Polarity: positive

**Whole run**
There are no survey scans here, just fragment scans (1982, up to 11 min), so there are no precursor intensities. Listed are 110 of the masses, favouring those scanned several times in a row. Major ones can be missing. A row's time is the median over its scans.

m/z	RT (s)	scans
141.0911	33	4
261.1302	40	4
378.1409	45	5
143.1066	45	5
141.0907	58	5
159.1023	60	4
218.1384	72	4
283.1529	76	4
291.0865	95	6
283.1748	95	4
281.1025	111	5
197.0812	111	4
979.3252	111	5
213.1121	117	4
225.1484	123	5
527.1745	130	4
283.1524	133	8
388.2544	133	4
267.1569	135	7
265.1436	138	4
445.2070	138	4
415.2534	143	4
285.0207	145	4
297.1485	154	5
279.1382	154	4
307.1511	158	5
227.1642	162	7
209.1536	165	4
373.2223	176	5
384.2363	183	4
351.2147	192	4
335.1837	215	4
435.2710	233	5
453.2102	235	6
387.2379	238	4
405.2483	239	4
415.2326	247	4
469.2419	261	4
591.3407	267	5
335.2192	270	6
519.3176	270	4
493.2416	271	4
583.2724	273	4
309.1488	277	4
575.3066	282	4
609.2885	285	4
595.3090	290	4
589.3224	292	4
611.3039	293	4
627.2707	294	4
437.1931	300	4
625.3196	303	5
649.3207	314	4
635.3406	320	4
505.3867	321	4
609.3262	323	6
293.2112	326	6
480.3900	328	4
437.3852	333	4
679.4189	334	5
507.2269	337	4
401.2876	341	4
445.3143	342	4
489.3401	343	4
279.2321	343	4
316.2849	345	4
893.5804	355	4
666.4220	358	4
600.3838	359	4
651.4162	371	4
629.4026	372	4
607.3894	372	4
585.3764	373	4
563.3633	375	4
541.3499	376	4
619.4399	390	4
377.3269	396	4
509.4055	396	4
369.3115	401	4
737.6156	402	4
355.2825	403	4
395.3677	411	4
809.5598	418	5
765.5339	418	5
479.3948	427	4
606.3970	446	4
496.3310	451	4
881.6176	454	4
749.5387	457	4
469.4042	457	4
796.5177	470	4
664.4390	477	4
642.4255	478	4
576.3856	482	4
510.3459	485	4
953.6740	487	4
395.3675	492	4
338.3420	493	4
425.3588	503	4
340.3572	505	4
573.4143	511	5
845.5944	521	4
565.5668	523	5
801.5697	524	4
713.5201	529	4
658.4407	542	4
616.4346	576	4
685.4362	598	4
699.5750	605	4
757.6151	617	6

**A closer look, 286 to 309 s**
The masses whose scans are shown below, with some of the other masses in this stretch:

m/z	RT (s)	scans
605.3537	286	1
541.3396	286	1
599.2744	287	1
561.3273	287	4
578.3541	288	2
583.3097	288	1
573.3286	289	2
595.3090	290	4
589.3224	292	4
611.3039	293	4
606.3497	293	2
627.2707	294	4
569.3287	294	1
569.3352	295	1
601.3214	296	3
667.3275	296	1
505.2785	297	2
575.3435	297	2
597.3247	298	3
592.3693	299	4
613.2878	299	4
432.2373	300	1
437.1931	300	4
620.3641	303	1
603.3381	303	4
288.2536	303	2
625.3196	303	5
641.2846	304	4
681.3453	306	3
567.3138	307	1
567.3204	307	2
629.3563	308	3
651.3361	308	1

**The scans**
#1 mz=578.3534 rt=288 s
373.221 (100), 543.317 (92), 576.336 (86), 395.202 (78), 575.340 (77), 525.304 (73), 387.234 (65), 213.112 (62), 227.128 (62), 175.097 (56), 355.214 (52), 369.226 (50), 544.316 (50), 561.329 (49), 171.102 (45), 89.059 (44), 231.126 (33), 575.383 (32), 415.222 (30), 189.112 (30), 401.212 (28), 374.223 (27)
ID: Ion formula C28H52NO11+; adduct and structure open. This scan alone may not settle the call.

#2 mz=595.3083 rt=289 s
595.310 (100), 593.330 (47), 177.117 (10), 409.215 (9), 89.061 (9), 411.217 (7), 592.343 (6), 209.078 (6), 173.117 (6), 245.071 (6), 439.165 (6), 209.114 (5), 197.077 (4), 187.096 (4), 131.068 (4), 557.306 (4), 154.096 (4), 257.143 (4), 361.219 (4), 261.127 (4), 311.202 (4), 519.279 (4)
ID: Tentative composition C29H48NaO11+. This ion alone may not settle the call.

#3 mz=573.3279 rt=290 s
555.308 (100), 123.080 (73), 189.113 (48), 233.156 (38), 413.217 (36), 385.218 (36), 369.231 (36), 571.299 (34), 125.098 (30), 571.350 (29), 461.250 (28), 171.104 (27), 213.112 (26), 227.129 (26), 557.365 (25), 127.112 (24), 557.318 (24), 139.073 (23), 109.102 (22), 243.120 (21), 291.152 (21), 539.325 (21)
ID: Low-mass fragments fit 127.112 C8H15O+, 123.080 C8H11O+, 109.102 C8H13+.

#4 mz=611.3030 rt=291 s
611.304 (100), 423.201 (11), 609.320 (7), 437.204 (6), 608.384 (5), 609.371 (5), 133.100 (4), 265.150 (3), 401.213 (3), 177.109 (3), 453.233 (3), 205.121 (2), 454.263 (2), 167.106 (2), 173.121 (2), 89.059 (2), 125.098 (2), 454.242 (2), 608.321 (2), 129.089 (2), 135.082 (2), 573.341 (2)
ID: Ion formula C29H48NaO12+; adduct and structure open. This scan alone may not settle the call.

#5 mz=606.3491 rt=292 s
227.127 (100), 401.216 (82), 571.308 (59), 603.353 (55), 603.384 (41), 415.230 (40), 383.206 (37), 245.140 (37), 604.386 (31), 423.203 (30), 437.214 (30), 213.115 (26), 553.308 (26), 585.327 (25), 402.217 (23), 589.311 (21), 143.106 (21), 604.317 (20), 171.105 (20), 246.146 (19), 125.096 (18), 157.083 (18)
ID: Ion formula C29H52NO12+; adduct and structure open. Likely class: Glycerolipids. This scan alone may not settle the call.
Assigned peaks:
- m/z 571.308 C29H47O11+ loss of H2O + NH3
- m/z 401.216 C20H33O8+
- m/z 383.206 C20H31O7+
- m/z 245.140 C15H19NO2+•
- m/z 227.127 C12H19O4+
- m/z 213.115 C14H15NO+•
- m/z 171.105 C12H13N+•
- m/z 143.106 C8H15O2+
- m/z 125.096 C8H13O+

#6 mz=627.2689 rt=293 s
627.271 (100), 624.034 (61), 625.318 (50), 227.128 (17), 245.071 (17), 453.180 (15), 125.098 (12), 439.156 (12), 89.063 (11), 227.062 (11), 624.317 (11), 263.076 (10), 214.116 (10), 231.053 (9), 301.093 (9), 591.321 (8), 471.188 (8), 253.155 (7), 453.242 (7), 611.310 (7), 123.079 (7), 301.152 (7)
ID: Tentative composition C36H39N2O8+. This ion alone may not settle the call.

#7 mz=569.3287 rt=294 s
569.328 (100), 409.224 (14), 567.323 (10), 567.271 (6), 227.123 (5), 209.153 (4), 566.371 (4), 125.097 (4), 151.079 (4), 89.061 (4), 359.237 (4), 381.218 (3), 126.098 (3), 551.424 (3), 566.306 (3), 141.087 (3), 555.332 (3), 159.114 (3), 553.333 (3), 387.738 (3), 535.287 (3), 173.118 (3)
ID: Tentative composition C30H49O10+. This scan alone may not settle the call.

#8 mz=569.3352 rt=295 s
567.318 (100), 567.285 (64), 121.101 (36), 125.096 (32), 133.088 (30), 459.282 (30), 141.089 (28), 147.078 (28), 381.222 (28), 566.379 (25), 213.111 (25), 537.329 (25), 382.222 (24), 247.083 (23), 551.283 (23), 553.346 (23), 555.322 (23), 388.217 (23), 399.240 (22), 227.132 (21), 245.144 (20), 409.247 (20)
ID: Low-mass fragments fit 125.096 C8H13O+, 121.101 C9H13+.

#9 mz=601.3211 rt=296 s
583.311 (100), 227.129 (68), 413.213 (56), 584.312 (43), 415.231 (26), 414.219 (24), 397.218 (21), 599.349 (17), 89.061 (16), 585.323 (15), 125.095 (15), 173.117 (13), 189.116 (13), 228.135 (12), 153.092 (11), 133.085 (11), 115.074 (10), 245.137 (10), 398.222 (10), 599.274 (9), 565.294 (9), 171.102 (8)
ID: Ion formula C30H49O12+; adduct and structure open. This scan alone may not settle the call.

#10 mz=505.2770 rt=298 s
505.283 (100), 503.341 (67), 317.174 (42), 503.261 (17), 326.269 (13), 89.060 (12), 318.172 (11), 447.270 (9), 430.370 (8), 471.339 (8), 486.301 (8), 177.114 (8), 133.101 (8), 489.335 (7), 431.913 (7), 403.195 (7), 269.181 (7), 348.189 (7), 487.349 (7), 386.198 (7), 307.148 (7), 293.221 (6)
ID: Low-mass fragments fit 133.101 C10H13+.

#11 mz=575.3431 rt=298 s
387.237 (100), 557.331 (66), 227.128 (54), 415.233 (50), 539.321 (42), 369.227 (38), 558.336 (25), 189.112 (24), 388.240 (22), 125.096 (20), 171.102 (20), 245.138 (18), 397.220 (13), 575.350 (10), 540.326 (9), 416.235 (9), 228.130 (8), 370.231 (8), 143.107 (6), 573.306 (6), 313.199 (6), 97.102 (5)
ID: Tentative composition C29H51O11+.
Assigned peaks:
- m/z 557.331 C29H49O10+ loss of H2O
- m/z 539.321 C29H47O9+ loss of 2 H2O
- m/z 415.233 C21H35O8+ loss of C8H16O3
- m/z 397.220 C21H33O7+ loss of C8H18O4
- m/z 387.237 C20H35O7+ loss of C9H16O4
- m/z 369.227 C20H33O6+
- m/z 313.199 C17H29O5+
- m/z 245.138 C12H21O5+
- m/z 227.128 C12H19O4+
- m/z 189.112 C9H17O4+
- m/z 171.102 C9H15O3+
- m/z 143.107 C8H15O2+
- m/z 125.096 C8H13O+
- m/z 97.102 C7H13+

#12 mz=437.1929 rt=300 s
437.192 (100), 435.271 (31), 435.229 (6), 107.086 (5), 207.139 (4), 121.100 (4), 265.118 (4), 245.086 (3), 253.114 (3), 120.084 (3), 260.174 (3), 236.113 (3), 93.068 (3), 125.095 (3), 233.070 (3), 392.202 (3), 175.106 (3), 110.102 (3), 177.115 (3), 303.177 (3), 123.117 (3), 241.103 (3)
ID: Tentative composition C24H30NaO6+. This scan alone may not settle the call.

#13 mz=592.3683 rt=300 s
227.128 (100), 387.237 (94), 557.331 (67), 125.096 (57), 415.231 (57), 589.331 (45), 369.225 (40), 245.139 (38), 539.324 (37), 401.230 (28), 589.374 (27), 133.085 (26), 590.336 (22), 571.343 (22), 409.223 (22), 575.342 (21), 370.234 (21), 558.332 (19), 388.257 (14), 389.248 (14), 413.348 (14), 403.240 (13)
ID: Tentative composition C29H54NO11+.
Assigned peaks:
- m/z 575.342 C29H51O11+ loss of NH3
- m/z 557.331 C29H49O10+ loss of H2O + NH3
- m/z 415.231 C21H35O8+ loss of C8H19NO3
- m/z 387.237 C20H35O7+
- m/z 370.234 C20H34O6+•
- m/z 369.225 C20H33O6+
- m/z 245.139 C12H21O5+
- m/z 227.128 C12H19O4+
- m/z 125.096 C8H13O+

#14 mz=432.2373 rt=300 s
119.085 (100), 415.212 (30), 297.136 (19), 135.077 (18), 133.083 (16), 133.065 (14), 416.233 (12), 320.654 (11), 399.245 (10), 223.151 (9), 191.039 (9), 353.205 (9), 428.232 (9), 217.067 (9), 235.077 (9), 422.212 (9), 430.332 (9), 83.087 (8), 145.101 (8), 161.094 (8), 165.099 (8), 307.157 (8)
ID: Tentative composition C24H34NO6+.
Assigned peaks:
- m/z 415.212 C24H31O6+ loss of NH3
- m/z 297.136 C18H19NO3+•
- m/z 145.101 C11H13+
- m/z 133.065 C9H9O+
- m/z 119.085 C9H11+

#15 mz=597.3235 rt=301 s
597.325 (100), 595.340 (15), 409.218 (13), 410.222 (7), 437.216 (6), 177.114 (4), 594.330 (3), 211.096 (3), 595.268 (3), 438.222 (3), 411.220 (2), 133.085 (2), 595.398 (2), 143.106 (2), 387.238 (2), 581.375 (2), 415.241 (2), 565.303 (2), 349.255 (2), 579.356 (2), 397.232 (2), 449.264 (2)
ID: Ion formula C29H50NaO11+; adduct and structure open. This scan alone may not settle the call.

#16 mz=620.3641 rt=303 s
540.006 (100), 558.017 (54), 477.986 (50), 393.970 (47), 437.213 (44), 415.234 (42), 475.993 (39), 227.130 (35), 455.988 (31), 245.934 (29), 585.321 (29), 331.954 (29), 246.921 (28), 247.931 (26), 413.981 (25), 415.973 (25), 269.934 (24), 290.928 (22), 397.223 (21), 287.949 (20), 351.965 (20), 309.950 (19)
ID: Ion formula C30H54NO12+; adduct and structure open. This scan alone may not settle the call. Much of the strong signal is not assigned to this ion.

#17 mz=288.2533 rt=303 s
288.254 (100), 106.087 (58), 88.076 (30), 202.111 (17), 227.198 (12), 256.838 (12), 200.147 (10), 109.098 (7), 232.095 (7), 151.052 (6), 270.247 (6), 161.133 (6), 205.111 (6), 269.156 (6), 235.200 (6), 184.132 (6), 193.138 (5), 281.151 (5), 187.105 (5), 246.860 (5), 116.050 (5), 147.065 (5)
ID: Ion formula C16H34NO3+; adduct and structure open.

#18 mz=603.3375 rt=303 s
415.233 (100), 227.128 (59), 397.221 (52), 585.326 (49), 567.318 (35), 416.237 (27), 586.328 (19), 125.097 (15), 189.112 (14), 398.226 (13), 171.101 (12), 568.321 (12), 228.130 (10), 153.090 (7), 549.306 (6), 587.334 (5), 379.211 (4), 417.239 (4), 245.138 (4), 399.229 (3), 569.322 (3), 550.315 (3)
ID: Tentative composition C30H51O12+.
Assigned peaks:
- m/z 585.326 C30H49O11+ loss of H2O
- m/z 567.318 C30H47O10+ loss of 2 H2O
- m/z 549.306 C30H45O9+ loss of 3 H2O
- m/z 415.233 C21H35O8+ loss of C9H16O4
- m/z 397.221 C21H33O7+
- m/z 379.211 C21H31O6+
- m/z 245.138 C12H21O5+
- m/z 227.128 C12H19O4+
- m/z 189.112 C9H17O4+
- m/z 171.101 C9H15O3+
- m/z 153.090 C9H13O2+

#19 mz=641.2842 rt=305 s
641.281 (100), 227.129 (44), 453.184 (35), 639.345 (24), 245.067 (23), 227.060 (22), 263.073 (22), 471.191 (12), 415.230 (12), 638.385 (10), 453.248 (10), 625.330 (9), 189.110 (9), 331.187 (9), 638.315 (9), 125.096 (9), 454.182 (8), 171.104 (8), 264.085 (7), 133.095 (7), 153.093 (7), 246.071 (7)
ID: Low-mass fragments fit 125.096 C8H13O+.

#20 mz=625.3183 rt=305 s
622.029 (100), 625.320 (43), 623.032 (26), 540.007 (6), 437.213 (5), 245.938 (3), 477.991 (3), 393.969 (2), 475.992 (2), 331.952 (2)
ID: Tentative composition C30H50NaO12+. This ion alone may not settle the call. Much of the strong signal is not assigned to this ion.

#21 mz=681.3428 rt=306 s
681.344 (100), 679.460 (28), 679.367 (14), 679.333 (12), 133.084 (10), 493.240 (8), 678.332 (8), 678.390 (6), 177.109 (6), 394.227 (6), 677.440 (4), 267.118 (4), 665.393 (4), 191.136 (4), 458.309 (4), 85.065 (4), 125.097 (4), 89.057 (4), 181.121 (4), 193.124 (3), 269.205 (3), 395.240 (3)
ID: Low-mass fragments fit 85.065 C5H9O+.

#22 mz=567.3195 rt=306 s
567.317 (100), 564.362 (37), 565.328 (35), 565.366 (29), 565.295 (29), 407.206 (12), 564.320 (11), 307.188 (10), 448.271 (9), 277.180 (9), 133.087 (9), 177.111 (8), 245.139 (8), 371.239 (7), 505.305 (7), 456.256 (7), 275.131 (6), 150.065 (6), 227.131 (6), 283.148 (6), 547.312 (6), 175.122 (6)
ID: Neutral losses: HF to 547.312.

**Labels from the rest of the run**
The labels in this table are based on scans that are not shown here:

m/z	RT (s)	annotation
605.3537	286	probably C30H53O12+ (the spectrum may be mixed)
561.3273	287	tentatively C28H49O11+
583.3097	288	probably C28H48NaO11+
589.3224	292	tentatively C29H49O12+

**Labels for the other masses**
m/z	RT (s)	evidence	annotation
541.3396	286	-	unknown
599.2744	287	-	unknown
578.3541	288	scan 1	probably C28H52NO11+
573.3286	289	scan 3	unknown
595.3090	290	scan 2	tentatively C29H48NaO11+
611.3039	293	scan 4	probably C29H48NaO12+
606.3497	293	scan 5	probably C29H52NO12+
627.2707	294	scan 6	tentatively C36H39N2O8+
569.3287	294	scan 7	tentatively C30H49O10+
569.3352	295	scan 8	unknown
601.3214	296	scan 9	probably C30H49O12+
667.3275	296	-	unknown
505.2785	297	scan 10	unknown
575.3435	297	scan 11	tentatively C29H51O11+
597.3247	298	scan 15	probably C29H50NaO11+
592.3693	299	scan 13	tentatively C29H54NO11+
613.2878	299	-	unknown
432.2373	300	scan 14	tentatively C24H34NO6+
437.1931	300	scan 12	tentatively C24H30NaO6+
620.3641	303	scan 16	probably C30H54NO12+ (the spectrum may be mixed)
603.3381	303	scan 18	tentatively C30H51O12+
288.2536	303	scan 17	probably C16H34NO3+
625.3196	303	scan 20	tentatively C30H50NaO12+ (the spectrum may be mixed)
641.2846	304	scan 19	unknown
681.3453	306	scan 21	unknown
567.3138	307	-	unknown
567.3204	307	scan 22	unknown
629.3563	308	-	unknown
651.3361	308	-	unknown